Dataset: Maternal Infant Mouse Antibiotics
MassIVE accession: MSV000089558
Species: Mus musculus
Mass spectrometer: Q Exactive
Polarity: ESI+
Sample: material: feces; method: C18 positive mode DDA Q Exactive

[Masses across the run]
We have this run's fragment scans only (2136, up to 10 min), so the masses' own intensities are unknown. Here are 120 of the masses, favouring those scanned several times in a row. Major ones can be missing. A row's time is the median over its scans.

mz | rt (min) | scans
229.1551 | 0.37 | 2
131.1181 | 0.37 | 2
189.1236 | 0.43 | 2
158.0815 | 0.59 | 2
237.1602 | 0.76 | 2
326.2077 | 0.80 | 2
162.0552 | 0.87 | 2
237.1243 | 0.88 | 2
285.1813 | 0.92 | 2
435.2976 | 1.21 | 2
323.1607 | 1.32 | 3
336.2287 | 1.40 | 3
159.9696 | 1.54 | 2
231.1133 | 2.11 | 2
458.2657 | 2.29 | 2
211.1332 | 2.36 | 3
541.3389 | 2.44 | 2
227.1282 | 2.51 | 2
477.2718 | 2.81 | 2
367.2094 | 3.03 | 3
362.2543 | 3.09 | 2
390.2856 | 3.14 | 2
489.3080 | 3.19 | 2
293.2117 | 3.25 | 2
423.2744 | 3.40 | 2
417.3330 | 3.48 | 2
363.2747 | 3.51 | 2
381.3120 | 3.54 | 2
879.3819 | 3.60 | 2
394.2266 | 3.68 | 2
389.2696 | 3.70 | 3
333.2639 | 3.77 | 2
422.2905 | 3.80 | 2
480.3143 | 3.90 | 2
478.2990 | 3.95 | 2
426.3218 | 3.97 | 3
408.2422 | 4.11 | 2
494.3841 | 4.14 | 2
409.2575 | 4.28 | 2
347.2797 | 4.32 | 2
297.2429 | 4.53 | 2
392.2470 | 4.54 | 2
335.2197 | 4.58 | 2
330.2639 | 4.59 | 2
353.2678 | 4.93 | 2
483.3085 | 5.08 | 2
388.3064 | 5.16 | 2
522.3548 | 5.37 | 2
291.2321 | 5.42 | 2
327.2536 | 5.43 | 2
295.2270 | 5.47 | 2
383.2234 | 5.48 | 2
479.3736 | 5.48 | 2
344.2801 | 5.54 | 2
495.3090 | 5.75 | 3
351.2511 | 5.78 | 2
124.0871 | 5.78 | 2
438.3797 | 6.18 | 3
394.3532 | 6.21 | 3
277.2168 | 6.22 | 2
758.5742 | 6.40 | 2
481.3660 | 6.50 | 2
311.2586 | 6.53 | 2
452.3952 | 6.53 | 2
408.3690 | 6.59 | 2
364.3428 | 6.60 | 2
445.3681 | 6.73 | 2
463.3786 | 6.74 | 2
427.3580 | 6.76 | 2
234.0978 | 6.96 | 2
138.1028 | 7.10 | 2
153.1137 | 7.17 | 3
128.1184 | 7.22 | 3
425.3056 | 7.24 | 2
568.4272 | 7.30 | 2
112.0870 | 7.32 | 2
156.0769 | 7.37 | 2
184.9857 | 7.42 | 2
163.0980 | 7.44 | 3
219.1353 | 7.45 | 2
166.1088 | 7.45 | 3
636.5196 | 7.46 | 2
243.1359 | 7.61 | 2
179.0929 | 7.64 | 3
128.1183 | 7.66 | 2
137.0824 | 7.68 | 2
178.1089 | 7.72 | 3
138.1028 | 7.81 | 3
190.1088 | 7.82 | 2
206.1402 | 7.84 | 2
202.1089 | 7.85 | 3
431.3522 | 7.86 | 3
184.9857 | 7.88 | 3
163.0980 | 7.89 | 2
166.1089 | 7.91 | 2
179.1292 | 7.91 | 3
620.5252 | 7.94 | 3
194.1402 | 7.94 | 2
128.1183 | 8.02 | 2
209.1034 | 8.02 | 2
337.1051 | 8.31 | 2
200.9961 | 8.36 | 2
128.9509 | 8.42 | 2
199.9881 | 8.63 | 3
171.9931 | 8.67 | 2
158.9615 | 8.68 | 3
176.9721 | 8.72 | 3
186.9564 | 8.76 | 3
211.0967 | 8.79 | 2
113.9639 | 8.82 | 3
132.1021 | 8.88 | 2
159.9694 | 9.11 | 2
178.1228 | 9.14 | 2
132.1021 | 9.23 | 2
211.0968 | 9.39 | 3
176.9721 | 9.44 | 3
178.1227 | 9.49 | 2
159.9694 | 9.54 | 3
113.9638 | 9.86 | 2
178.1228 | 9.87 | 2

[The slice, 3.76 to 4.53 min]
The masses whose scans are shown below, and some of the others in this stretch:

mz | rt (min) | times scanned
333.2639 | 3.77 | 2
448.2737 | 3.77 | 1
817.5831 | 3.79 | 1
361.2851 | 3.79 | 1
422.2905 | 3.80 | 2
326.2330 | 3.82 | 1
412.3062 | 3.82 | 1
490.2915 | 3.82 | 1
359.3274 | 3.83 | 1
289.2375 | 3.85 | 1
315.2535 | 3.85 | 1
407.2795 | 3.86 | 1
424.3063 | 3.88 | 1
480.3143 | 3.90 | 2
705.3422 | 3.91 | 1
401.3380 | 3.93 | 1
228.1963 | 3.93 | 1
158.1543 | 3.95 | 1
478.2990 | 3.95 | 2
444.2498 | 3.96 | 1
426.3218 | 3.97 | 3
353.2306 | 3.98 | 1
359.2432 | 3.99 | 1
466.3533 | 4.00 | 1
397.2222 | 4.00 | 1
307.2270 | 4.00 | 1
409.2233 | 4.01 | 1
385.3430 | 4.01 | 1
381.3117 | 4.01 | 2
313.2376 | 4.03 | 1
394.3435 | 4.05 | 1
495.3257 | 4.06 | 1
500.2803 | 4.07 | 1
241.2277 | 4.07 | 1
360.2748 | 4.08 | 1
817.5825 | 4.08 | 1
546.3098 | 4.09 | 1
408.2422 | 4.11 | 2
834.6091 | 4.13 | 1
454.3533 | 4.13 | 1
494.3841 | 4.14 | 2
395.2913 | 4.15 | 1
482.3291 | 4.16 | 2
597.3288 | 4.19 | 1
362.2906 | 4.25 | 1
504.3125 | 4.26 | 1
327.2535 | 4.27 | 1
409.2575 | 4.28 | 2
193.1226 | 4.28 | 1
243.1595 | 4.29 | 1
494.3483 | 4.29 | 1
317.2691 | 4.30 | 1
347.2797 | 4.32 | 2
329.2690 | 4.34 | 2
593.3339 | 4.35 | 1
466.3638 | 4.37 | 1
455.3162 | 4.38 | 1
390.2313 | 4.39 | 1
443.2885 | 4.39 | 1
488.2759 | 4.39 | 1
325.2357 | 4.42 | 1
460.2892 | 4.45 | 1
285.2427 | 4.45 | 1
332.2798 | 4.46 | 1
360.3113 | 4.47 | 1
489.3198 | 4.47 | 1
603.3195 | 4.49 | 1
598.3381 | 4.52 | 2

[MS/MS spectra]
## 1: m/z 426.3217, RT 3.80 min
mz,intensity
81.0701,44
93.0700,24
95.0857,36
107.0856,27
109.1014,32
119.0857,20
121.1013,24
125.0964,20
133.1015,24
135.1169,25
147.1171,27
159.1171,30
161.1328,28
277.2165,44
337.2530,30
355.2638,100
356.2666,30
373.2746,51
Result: Likely formula C24H40O5 ([M+NH4]+, ion C24H44NO5+). Estimated probability 0.94. Class: Steroids and steroid derivatives.
Chance of each structure for C24H40O5 [M+NH4]+: CC(CCC(=O)O)C1CCC2C3CCC4CCC(O)C(O)(O)C4(C)C3CCC12C 0.07; CC(CCC(=O)O)C1CCC2C3C(CCC12C)C1(C)CCC(O)CC1CC3(O)O 0.06; 3beta,5alpha,6beta-Trihydroxycholan-24-oic Acid, CC(CCC(=O)O)C1CCC2C3CC(O)C4(O)CC(O)CCC4(C)C3CCC12C 0.04; 6a,12a-Dihydroxylithocholic acid, CC(CCC(=O)O)C1CCC2C3CC(O)C4CC(O)CCC4(C)C3CC(O)C12C 0.04; CC(CCC(=O)O)C1CC(O)C2C3CCC4CC(O)CCC4(C)C3C(O)CC12C 0.03; something else 0.76
Fragment ions: m/z 373.2746 C24H37O3+; m/z 355.2638 C24H35O2+; m/z 337.2530 C24H33O+; m/z 277.2165 C18H29O2+; m/z 161.1328 C12H17+; m/z 159.1171 C12H15+; m/z 147.1171 C11H15+; m/z 135.1169 C10H15+; m/z 133.1015 C10H13+; m/z 125.0964 C8H13O+; m/z 119.0857 C9H11+; m/z 109.1014 C8H13+; m/z 107.0856 C8H11+; m/z 95.0857 C7H11+; m/z 93.0700 C7H9+; m/z 81.0701 C6H9+

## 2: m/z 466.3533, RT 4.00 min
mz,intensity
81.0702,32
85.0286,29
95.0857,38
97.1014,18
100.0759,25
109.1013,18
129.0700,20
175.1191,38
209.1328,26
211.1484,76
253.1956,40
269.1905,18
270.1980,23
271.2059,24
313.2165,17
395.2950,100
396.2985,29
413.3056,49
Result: The ion is C27H48NO5+. Estimated probability 1.00. Class: Steroids and steroid derivatives.
Fragment ions: m/z 413.3056 C27H41O3+; m/z 395.2950 C27H39O2+; m/z 253.1956 C19H25+; m/z 211.1484 C16H19+; m/z 209.1328 C16H17+; m/z 129.0700 C10H9+; m/z 109.1013 C8H13+; m/z 97.1014 C7H13+; m/z 95.0857 C7H11+; m/z 85.0286 C4H5O2+; m/z 81.0702 C6H9+

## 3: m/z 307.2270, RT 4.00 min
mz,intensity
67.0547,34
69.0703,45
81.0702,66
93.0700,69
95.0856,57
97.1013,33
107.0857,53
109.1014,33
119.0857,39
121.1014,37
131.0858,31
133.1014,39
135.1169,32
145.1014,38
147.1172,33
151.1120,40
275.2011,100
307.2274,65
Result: The ion is C19H31O3+. Estimated probability 1.00.
Chance of each structure for C19H30O3 [M+H]+: CCC=CCC1C(=O)C=CC1CCCCCCCC(=O)OC 0.10; something else 0.90
Fragment ions: m/z 307.2274 C19H31O3+ (precursor); m/z 275.2011 C18H27O2+; m/z 151.1120 C10H15O+; m/z 147.1172 C11H15+; m/z 145.1014 C11H13+; m/z 135.1169 C10H15+; m/z 133.1014 C10H13+; m/z 131.0858 C10H11+; m/z 119.0857 C9H11+; m/z 109.1014 C8H13+; m/z 107.0857 C8H11+; m/z 97.1013 C7H13+; m/z 95.0856 C7H11+; m/z 93.0700 C7H9+; m/z 81.0702 C6H9+; m/z 69.0703 C5H9+; m/z 67.0547 C5H7+

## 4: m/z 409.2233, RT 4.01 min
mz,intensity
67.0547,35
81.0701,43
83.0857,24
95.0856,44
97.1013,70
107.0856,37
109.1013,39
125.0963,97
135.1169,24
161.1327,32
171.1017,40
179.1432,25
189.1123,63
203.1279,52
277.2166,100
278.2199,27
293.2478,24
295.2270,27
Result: Candidate ion formulas, none certain: C22H33O7+ 0.69. If right, neutral C22H32O7, [M+H]+. If C22H33O7+: assigned ions: 295.2270 C18H31O3+, 293.2478 C19H33O2+, 277.2166 C18H29O2+, 203.1279 C10H19O4+, 189.1123 C9H17O4+, 179.1432 C12H19O+, 171.1017 C9H15O3+, 161.1327 C12H17+, 135.1169 C10H15+, 125.0963 C8H13O+, 109.1013 C8H13+, 107.0856 C8H11+, 97.1013 C7H13+, 95.0856 C7H11+, 83.0857 C6H11+, 81.0701 C6H9+, 67.0547 C5H7+.

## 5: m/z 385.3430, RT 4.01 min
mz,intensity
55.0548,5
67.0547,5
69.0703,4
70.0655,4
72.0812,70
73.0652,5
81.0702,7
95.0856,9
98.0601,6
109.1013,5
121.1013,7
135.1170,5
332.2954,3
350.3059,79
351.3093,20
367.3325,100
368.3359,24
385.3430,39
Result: Likely formula C22H44N2O3 ([M+H]+, ion C22H45N2O3+). Estimated probability 0.98.
Fragment ions: m/z 385.3430 C22H45N2O3+ (precursor); m/z 367.3325 C22H43N2O2+; m/z 350.3059 C22H40NO2+; m/z 135.1170 C10H15+; m/z 109.1013 C8H13+; m/z 98.0601 C5H8NO+; m/z 95.0856 C7H11+; m/z 81.0702 C6H9+; m/z 73.0652 C4H9O+; m/z 72.0812 C4H10N+; m/z 70.0655 C4H8N+; m/z 69.0703 C5H9+; m/z 67.0547 C5H7+; m/z 55.0548 C4H7+

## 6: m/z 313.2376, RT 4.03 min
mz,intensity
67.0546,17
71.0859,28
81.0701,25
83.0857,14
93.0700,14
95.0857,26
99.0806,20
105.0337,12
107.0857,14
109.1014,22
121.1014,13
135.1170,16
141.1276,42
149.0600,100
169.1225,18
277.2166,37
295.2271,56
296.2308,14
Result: Likely formula C18H32O4 ([M+H]+, ion C18H33O4+). Estimated probability 0.80.
Fragment ions: m/z 295.2271 C18H31O3+; m/z 277.2166 C18H29O2+; m/z 169.1225 C10H17O2+; m/z 149.0600 C9H9O2+; m/z 141.1276 C9H17O+; m/z 135.1170 C10H15+; m/z 109.1014 C8H13+; m/z 107.0857 C8H11+; m/z 105.0337 C7H5O+; m/z 99.0806 C6H11O+; m/z 95.0857 C7H11+; m/z 93.0700 C7H9+; m/z 83.0857 C6H11+; m/z 81.0701 C6H9+; m/z 71.0859 C5H11+; m/z 67.0546 C5H7+

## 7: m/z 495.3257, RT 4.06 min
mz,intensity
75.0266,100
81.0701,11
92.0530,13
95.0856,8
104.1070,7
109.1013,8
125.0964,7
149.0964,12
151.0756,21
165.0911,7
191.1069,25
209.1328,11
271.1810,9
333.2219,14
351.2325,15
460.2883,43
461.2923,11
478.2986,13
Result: Best ion formula, uncertain: C27H47N2O4S+. Estimated probability 0.89. Class: Steroids and steroid derivatives.
Fragment ions: m/z 478.2986 C27H44NO4S+; m/z 460.2883 C27H42NO3S+; m/z 271.1810 C17H23N2O+; m/z 191.1069 C12H15O2+; m/z 165.0911 C10H13O2+; m/z 151.0756 C9H11O2+; m/z 149.0964 C10H13O+; m/z 125.0964 C8H13O+; m/z 109.1013 C8H13+; m/z 104.1070 C5H14NO+; m/z 95.0856 C7H11+; m/z 92.0530 C3H10NS+; m/z 81.0701 C6H9+; m/z 75.0266 C3H7S+

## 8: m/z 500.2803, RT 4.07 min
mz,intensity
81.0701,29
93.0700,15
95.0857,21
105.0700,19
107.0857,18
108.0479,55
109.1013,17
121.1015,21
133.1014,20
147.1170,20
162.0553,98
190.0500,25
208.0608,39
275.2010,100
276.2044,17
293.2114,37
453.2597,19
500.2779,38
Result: Likely formula C27H43NO4S ([M+Na]+, ion C27H43NNaO4S+). This ion alone may not settle the call. Estimated probability 0.81.
Fragment ions: m/z 500.2779 C27H43NNaO4S+ (precursor); m/z 293.2114 C18H29O3+; m/z 275.2010 C18H27O2+; m/z 208.0608 C10H10NO4+; m/z 190.0500 C10H8NO3+; m/z 162.0553 C9H8NO2+; m/z 147.1170 C11H15+; m/z 133.1014 C10H13+; m/z 109.1013 C8H13+; m/z 108.0479 C3H10NOS+; m/z 107.0857 C8H11+; m/z 105.0700 C8H9+; m/z 95.0857 C7H11+; m/z 93.0700 C7H9+; m/z 81.0701 C6H9+

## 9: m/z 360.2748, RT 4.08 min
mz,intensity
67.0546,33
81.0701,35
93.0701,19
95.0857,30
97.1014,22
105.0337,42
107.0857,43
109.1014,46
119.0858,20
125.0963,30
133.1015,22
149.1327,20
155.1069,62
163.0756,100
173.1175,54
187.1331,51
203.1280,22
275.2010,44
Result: The ion is C19H38NO5+. Estimated probability 1.00.
Fragment ions: m/z 275.2010 C18H27O2+; m/z 203.1280 C10H19O4+; m/z 187.1331 C10H19O3+; m/z 173.1175 C9H17O3+; m/z 163.0756 C10H11O2+; m/z 155.1069 C9H15O2+; m/z 149.1327 C11H17+; m/z 133.1015 C10H13+; m/z 125.0963 C8H13O+; m/z 119.0858 C9H11+; m/z 109.1014 C8H13+; m/z 107.0857 C8H11+; m/z 105.0337 C7H5O+; m/z 97.1014 C7H13+; m/z 95.0857 C7H11+; m/z 93.0701 C7H9+; m/z 81.0701 C6H9+; m/z 67.0546 C5H7+

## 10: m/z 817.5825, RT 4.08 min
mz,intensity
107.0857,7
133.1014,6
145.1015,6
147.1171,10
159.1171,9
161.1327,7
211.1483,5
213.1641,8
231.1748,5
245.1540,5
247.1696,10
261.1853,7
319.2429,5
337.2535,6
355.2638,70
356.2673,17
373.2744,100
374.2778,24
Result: The ion is C48H81O10+. Estimated probability 1.00. Class: Steroids and steroid derivatives.
Fragment ions: m/z 373.2744 C24H37O3+; m/z 355.2638 C24H35O2+; m/z 337.2535 C24H33O+; m/z 319.2429 C24H31+; m/z 261.1853 C17H25O2+; m/z 247.1696 C16H23O2+; m/z 245.1540 C16H21O2+; m/z 231.1748 C16H23O+; m/z 213.1641 C16H21+; m/z 211.1483 C16H19+; m/z 161.1327 C12H17+; m/z 159.1171 C12H15+; m/z 147.1171 C11H15+; m/z 145.1015 C11H13+; m/z 133.1014 C10H13+; m/z 107.0857 C8H11+

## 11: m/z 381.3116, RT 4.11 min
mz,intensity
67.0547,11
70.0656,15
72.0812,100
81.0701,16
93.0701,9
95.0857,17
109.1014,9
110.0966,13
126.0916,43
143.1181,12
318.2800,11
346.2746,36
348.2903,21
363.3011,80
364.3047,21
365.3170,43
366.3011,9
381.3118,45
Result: The ion is C22H41N2O3+. Estimated probability 0.99.
Fragment ions: m/z 381.3118 C22H41N2O3+ (precursor); m/z 363.3011 C22H39N2O2+; m/z 346.2746 C22H36NO2+; m/z 318.2800 C21H36NO+; m/z 143.1181 C7H15N2O+; m/z 126.0916 C7H12NO+; m/z 110.0966 C7H12N+; m/z 109.1014 C8H13+; m/z 95.0857 C7H11+; m/z 93.0701 C7H9+; m/z 81.0701 C6H9+; m/z 72.0812 C4H10N+; m/z 70.0656 C4H8N+; m/z 67.0547 C5H7+

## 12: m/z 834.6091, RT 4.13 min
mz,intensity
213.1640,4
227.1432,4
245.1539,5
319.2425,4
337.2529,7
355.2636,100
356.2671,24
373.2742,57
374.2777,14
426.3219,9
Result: The ion is C48H84NO10+. Estimated probability 0.95.
Fragment ions: m/z 426.3219 C24H44NO5+; m/z 373.2742 C24H37O3+; m/z 355.2636 C24H35O2+; m/z 337.2529 C24H33O+; m/z 319.2425 C24H31+; m/z 245.1539 C16H21O2+

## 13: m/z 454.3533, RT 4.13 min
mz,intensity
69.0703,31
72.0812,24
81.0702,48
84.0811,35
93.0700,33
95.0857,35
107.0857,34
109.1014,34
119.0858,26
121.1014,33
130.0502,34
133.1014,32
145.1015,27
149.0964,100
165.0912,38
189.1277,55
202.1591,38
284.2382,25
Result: The ion is best explained as C26H48NO5+.
Fragment ions: m/z 202.1591 C14H20N+; m/z 189.1277 C13H17O+; m/z 165.0912 C10H13O2+; m/z 149.0964 C10H13O+; m/z 145.1015 C11H13+; m/z 133.1014 C10H13+; m/z 119.0858 C9H11+; m/z 109.1014 C8H13+; m/z 107.0857 C8H11+; m/z 95.0857 C7H11+; m/z 93.0700 C7H9+; m/z 81.0702 C6H9+; m/z 69.0703 C5H9+

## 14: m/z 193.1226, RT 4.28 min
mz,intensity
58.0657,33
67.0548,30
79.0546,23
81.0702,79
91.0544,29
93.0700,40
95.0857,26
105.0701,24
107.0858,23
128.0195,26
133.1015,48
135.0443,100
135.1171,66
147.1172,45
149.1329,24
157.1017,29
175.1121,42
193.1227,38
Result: Likely formula C12H16O2 ([M+H]+, ion C12H17O2+). Estimated probability 0.82.
Fragment ions: m/z 193.1227 C12H17O2+ (precursor); m/z 175.1121 C12H15O+; m/z 157.1017 C12H13+; m/z 149.1329 C11H17+; m/z 147.1172 C11H15+; m/z 135.1171 C10H15+; m/z 135.0443 C8H7O2+; m/z 133.1015 C10H13+; m/z 107.0858 C8H11+; m/z 105.0701 C8H9+; m/z 95.0857 C7H11+; m/z 93.0700 C7H9+; m/z 91.0544 C7H7+; m/z 81.0702 C6H9+; m/z 79.0546 C6H7+; m/z 67.0548 C5H7+

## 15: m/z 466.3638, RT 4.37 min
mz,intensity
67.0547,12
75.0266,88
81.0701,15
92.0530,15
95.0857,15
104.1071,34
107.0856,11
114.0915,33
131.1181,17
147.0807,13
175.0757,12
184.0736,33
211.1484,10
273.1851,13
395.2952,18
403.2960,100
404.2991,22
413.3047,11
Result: By mass alone: 131.1181 C6H15N2O+, 114.0915 C6H12NO+, 107.0856 C8H11+, 104.1071 C5H14NO+, 95.0857 C7H11+, 81.0701 C6H9+, 67.0547 C5H7+.

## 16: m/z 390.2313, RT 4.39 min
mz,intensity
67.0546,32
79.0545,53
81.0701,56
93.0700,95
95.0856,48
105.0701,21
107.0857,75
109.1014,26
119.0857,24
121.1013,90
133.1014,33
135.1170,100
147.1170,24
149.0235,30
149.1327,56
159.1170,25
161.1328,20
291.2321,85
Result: Best ion formula, uncertain: C19H36NO5S+. This ion alone may not settle the call. Estimated probability 0.59.
Fragment ions: m/z 291.2321 C19H31O2+; m/z 161.1328 C12H17+; m/z 159.1170 C12H15+; m/z 149.1327 C11H17+; m/z 149.0235 C8H5O3+; m/z 147.1170 C11H15+; m/z 135.1170 C10H15+; m/z 133.1014 C10H13+; m/z 119.0857 C9H11+; m/z 109.1014 C8H13+; m/z 107.0857 C8H11+; m/z 105.0701 C8H9+; m/z 95.0856 C7H11+; m/z 93.0700 C7H9+; m/z 81.0701 C6H9+; m/z 79.0545 C6H7+; m/z 67.0546 C5H7+

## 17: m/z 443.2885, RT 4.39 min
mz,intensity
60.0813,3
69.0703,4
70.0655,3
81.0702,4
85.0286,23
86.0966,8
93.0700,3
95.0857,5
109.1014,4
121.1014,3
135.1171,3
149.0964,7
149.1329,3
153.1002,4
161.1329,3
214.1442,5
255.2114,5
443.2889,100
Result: By mass alone: 161.1329 C12H17+, 149.1329 C11H17+, 149.0964 C10H13O+, 135.1171 C10H15+, 109.1014 C8H13+, 95.0857 C7H11+, 93.0700 C7H9+, 86.0966 C5H12N+, 85.0286 C4H5O2+, 81.0702 C6H9+, 70.0655 C4H8N+, 69.0703 C5H9+, 60.0813 C3H10N+. Candidate ion formulas, none certain: C19H44N2O7P+ 0.33.

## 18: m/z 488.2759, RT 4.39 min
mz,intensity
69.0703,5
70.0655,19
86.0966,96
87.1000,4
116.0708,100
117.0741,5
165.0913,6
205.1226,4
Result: Best ion formula, uncertain: C26H38N3O6+. Estimated probability 0.88. Class: Carboxylic acids and derivatives.
Fragment ions: m/z 165.0913 C10H13O2+; m/z 116.0708 C5H10NO2+; m/z 86.0966 C5H12N+; m/z 70.0655 C4H8N+; m/z 69.0703 C5H9+

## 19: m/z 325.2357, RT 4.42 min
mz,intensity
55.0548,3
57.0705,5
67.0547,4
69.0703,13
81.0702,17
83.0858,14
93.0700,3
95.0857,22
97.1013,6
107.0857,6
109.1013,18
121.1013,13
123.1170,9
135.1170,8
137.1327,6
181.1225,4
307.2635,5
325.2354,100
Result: Best ion formula, uncertain: C17H34NaO4+. Estimated probability 0.76.
Fragment ions: m/z 325.2354 C17H34NaO4+ (precursor); m/z 137.1327 C10H17+; m/z 135.1170 C10H15+; m/z 123.1170 C9H15+; m/z 109.1013 C8H13+; m/z 107.0857 C8H11+; m/z 97.1013 C7H13+; m/z 95.0857 C7H11+; m/z 93.0700 C7H9+; m/z 83.0858 C6H11+; m/z 81.0702 C6H9+; m/z 69.0703 C5H9+; m/z 67.0547 C5H7+; m/z 57.0705 C4H9+; m/z 55.0548 C4H7+

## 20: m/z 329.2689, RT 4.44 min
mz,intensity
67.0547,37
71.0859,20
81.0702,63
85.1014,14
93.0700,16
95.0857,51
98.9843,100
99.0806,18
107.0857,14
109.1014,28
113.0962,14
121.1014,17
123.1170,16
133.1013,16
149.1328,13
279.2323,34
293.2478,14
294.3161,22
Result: The ion is C19H37O4+. Estimated probability 1.00. Class: Fatty Acyls.
Fragment ions: m/z 293.2478 C19H33O2+; m/z 279.2323 C18H31O2+; m/z 149.1328 C11H17+; m/z 133.1013 C10H13+; m/z 123.1170 C9H15+; m/z 113.0962 C7H13O+; m/z 109.1014 C8H13+; m/z 107.0857 C8H11+; m/z 99.0806 C6H11O+; m/z 95.0857 C7H11+; m/z 93.0700 C7H9+; m/z 85.1014 C6H13+; m/z 81.0702 C6H9+; m/z 71.0859 C5H11+; m/z 67.0547 C5H7+

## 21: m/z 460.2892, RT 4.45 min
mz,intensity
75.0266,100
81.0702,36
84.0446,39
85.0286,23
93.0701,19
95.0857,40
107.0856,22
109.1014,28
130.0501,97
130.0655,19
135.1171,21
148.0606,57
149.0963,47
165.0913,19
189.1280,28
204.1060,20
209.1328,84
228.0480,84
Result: Candidate ion formulas, none certain: C27H42NO3S+ 0.51. If right, neutral C27H41NO3S, [M+H]+. If C27H42NO3S+: fragment formulas: 228.0480 C13H10NOS+, 209.1328 C16H17+, 204.1060 C9H18NO2S+, 189.1280 C13H17O+, 165.0913 C10H13O2+, 149.0963 C10H13O+, 135.1171 C10H15+, 130.0655 C9H8N+, 130.0501 C5H8NO3+, 109.1014 C8H13+, 107.0856 C8H11+, 95.0857 C7H11+, 93.0701 C7H9+, 85.0286 C4H5O2+, 84.0446 C4H6NO+, 81.0702 C6H9+, 75.0266 C3H7S+.

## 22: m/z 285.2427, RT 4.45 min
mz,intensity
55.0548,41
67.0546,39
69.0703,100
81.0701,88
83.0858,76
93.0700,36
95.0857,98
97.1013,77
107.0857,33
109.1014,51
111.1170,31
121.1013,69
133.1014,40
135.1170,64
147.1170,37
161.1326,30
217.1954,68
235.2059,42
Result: The ion is C17H33O3+. Estimated probability 1.00.
Fragment ions: m/z 235.2059 C16H27O+; m/z 217.1954 C16H25+; m/z 147.1170 C11H15+; m/z 135.1170 C10H15+; m/z 133.1014 C10H13+; m/z 111.1170 C8H15+; m/z 109.1014 C8H13+; m/z 107.0857 C8H11+; m/z 97.1013 C7H13+; m/z 95.0857 C7H11+; m/z 93.0700 C7H9+; m/z 83.0858 C6H11+; m/z 81.0701 C6H9+; m/z 69.0703 C5H9+; m/z 67.0546 C5H7+; m/z 55.0548 C4H7+

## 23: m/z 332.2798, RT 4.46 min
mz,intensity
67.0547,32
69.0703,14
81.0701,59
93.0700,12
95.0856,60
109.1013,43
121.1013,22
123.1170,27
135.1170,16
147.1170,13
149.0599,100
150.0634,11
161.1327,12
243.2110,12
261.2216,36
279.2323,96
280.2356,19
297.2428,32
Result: Likely formula C18H34O4 ([M+NH4]+, ion C18H38NO4+). Estimated probability 0.96.
Fragment ions: m/z 297.2428 C18H33O3+; m/z 279.2323 C18H31O2+; m/z 261.2216 C18H29O+; m/z 243.2110 C18H27+; m/z 161.1327 C12H17+; m/z 147.1170 C11H15+; m/z 135.1170 C10H15+; m/z 123.1170 C9H15+; m/z 109.1013 C8H13+; m/z 95.0856 C7H11+; m/z 93.0700 C7H9+; m/z 81.0701 C6H9+; m/z 69.0703 C5H9+; m/z 67.0547 C5H7+

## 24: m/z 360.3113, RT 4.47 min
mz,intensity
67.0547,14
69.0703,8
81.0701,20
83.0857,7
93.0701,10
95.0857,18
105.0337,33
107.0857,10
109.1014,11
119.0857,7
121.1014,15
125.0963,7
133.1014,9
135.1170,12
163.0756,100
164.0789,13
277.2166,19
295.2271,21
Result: Best ion formula, uncertain: C20H42NO4+. The call may need more than this one scan.

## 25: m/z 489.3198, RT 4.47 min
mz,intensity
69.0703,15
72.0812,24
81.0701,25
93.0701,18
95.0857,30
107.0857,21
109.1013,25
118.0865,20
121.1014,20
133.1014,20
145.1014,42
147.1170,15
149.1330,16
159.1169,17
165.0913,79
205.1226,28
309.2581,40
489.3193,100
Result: By mass alone: 165.0913 C10H13O2+, 159.1169 C12H15+, 149.1330 C11H17+, 147.1170 C11H15+, 145.1014 C11H13+, 133.1014 C10H13+, 118.0865 C5H12NO2+, 109.1013 C8H13+, 107.0857 C8H11+, 95.0857 C7H11+, 93.0701 C7H9+, 81.0701 C6H9+, 72.0812 C4H10N+, 69.0703 C5H9+.

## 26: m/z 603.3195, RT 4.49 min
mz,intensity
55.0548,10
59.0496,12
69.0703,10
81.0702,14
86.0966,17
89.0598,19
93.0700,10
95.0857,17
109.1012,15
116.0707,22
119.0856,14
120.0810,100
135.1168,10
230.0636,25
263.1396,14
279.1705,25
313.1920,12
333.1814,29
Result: By mass alone: 135.1168 C10H15+, 120.0810 C8H10N+, 119.0856 C9H11+, 116.0707 C5H10NO2+, 109.1012 C8H13+, 95.0857 C7H11+, 93.0700 C7H9+, 89.0598 C4H9O2+, 86.0966 C5H12N+, 81.0702 C6H9+, 69.0703 C5H9+, 59.0496 C3H7O+, 55.0548 C4H7+.

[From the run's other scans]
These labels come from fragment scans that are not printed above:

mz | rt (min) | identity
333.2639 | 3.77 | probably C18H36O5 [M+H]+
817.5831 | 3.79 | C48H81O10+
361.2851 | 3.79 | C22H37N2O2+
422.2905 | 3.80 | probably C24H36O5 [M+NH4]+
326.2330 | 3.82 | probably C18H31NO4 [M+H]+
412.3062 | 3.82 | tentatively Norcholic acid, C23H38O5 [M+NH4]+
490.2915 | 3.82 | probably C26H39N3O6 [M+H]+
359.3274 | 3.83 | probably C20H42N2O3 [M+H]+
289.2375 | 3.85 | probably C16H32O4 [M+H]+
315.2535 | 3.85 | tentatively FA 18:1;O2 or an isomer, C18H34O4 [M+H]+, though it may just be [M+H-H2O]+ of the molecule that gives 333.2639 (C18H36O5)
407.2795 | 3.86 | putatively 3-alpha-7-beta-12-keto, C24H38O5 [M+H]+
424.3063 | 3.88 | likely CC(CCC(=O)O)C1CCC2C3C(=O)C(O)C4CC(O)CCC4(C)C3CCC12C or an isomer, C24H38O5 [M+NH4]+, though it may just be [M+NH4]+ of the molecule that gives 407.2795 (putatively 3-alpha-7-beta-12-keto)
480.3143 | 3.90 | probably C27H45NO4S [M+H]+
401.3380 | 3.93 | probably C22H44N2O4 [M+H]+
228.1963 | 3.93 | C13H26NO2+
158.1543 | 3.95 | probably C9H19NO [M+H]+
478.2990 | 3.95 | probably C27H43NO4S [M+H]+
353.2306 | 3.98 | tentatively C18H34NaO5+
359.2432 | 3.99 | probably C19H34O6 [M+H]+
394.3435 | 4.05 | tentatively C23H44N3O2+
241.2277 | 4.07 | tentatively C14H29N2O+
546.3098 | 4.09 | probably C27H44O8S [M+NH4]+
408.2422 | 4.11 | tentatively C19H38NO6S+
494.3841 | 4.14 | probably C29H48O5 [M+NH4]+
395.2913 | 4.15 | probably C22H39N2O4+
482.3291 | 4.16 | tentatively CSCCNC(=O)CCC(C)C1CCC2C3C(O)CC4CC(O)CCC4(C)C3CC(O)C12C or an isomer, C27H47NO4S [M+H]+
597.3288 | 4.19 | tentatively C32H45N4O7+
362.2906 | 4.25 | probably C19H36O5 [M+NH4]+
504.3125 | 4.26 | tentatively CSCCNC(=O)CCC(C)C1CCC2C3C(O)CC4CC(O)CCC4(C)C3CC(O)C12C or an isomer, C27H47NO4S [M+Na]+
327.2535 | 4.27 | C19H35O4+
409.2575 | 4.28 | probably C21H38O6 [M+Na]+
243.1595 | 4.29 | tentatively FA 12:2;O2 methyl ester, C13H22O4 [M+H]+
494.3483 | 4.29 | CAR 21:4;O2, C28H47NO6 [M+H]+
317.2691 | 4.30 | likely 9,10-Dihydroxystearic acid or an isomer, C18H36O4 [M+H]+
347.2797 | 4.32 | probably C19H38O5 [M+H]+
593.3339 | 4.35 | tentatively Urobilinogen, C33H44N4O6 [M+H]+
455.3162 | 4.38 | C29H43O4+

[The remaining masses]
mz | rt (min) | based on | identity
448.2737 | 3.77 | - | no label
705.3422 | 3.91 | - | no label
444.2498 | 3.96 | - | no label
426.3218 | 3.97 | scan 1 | probably C24H40O5 [M+NH4]+
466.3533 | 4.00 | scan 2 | C27H48NO5+
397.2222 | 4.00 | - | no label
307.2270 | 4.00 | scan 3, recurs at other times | C19H31O3+ (perhaps background, or a peak's tail)
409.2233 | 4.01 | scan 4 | no label
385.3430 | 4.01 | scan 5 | probably C22H44N2O3 [M+H]+
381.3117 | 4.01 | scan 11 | C22H41N2O3+
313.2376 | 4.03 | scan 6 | probably C18H32O4 [M+H]+
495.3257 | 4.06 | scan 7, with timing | probably [M+NH4]+ of the molecule that gives 500.2803 (C27H43NO4S)
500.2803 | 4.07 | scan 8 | probably C27H43NO4S [M+Na]+
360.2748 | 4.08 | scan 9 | C19H38NO5+
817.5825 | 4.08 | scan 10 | C48H81O10+
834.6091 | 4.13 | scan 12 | C48H84NO10+
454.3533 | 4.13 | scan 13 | C26H48NO5+
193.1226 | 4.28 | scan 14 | probably C12H16O2 [M+H]+
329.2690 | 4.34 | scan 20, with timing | probably [M+H-H2O]+ of the molecule that gives 347.2797 (C19H38O5)
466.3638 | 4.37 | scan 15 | no label
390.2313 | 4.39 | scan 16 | tentatively C19H36NO5S+
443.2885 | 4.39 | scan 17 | no label
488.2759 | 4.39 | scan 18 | tentatively C26H38N3O6+
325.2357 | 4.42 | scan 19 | tentatively C17H34NaO4+
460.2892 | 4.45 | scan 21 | no label
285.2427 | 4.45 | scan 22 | C17H33O3+
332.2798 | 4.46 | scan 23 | probably C18H34O4 [M+NH4]+
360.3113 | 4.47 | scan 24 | tentatively C20H42NO4+
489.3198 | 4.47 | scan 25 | no label
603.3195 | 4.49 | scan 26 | no label
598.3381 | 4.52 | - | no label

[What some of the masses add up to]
- At 4.07 min, 2 masses probably come from one molecule, C27H43NO4S: 500.2803 [M+Na]+ and 495.3257 [M+NH4]+.
- At 4.32 min, 2 masses probably come from one molecule, C19H38O5: 347.2797 [M+H]+ and 329.2690 [M+H-H2O]+.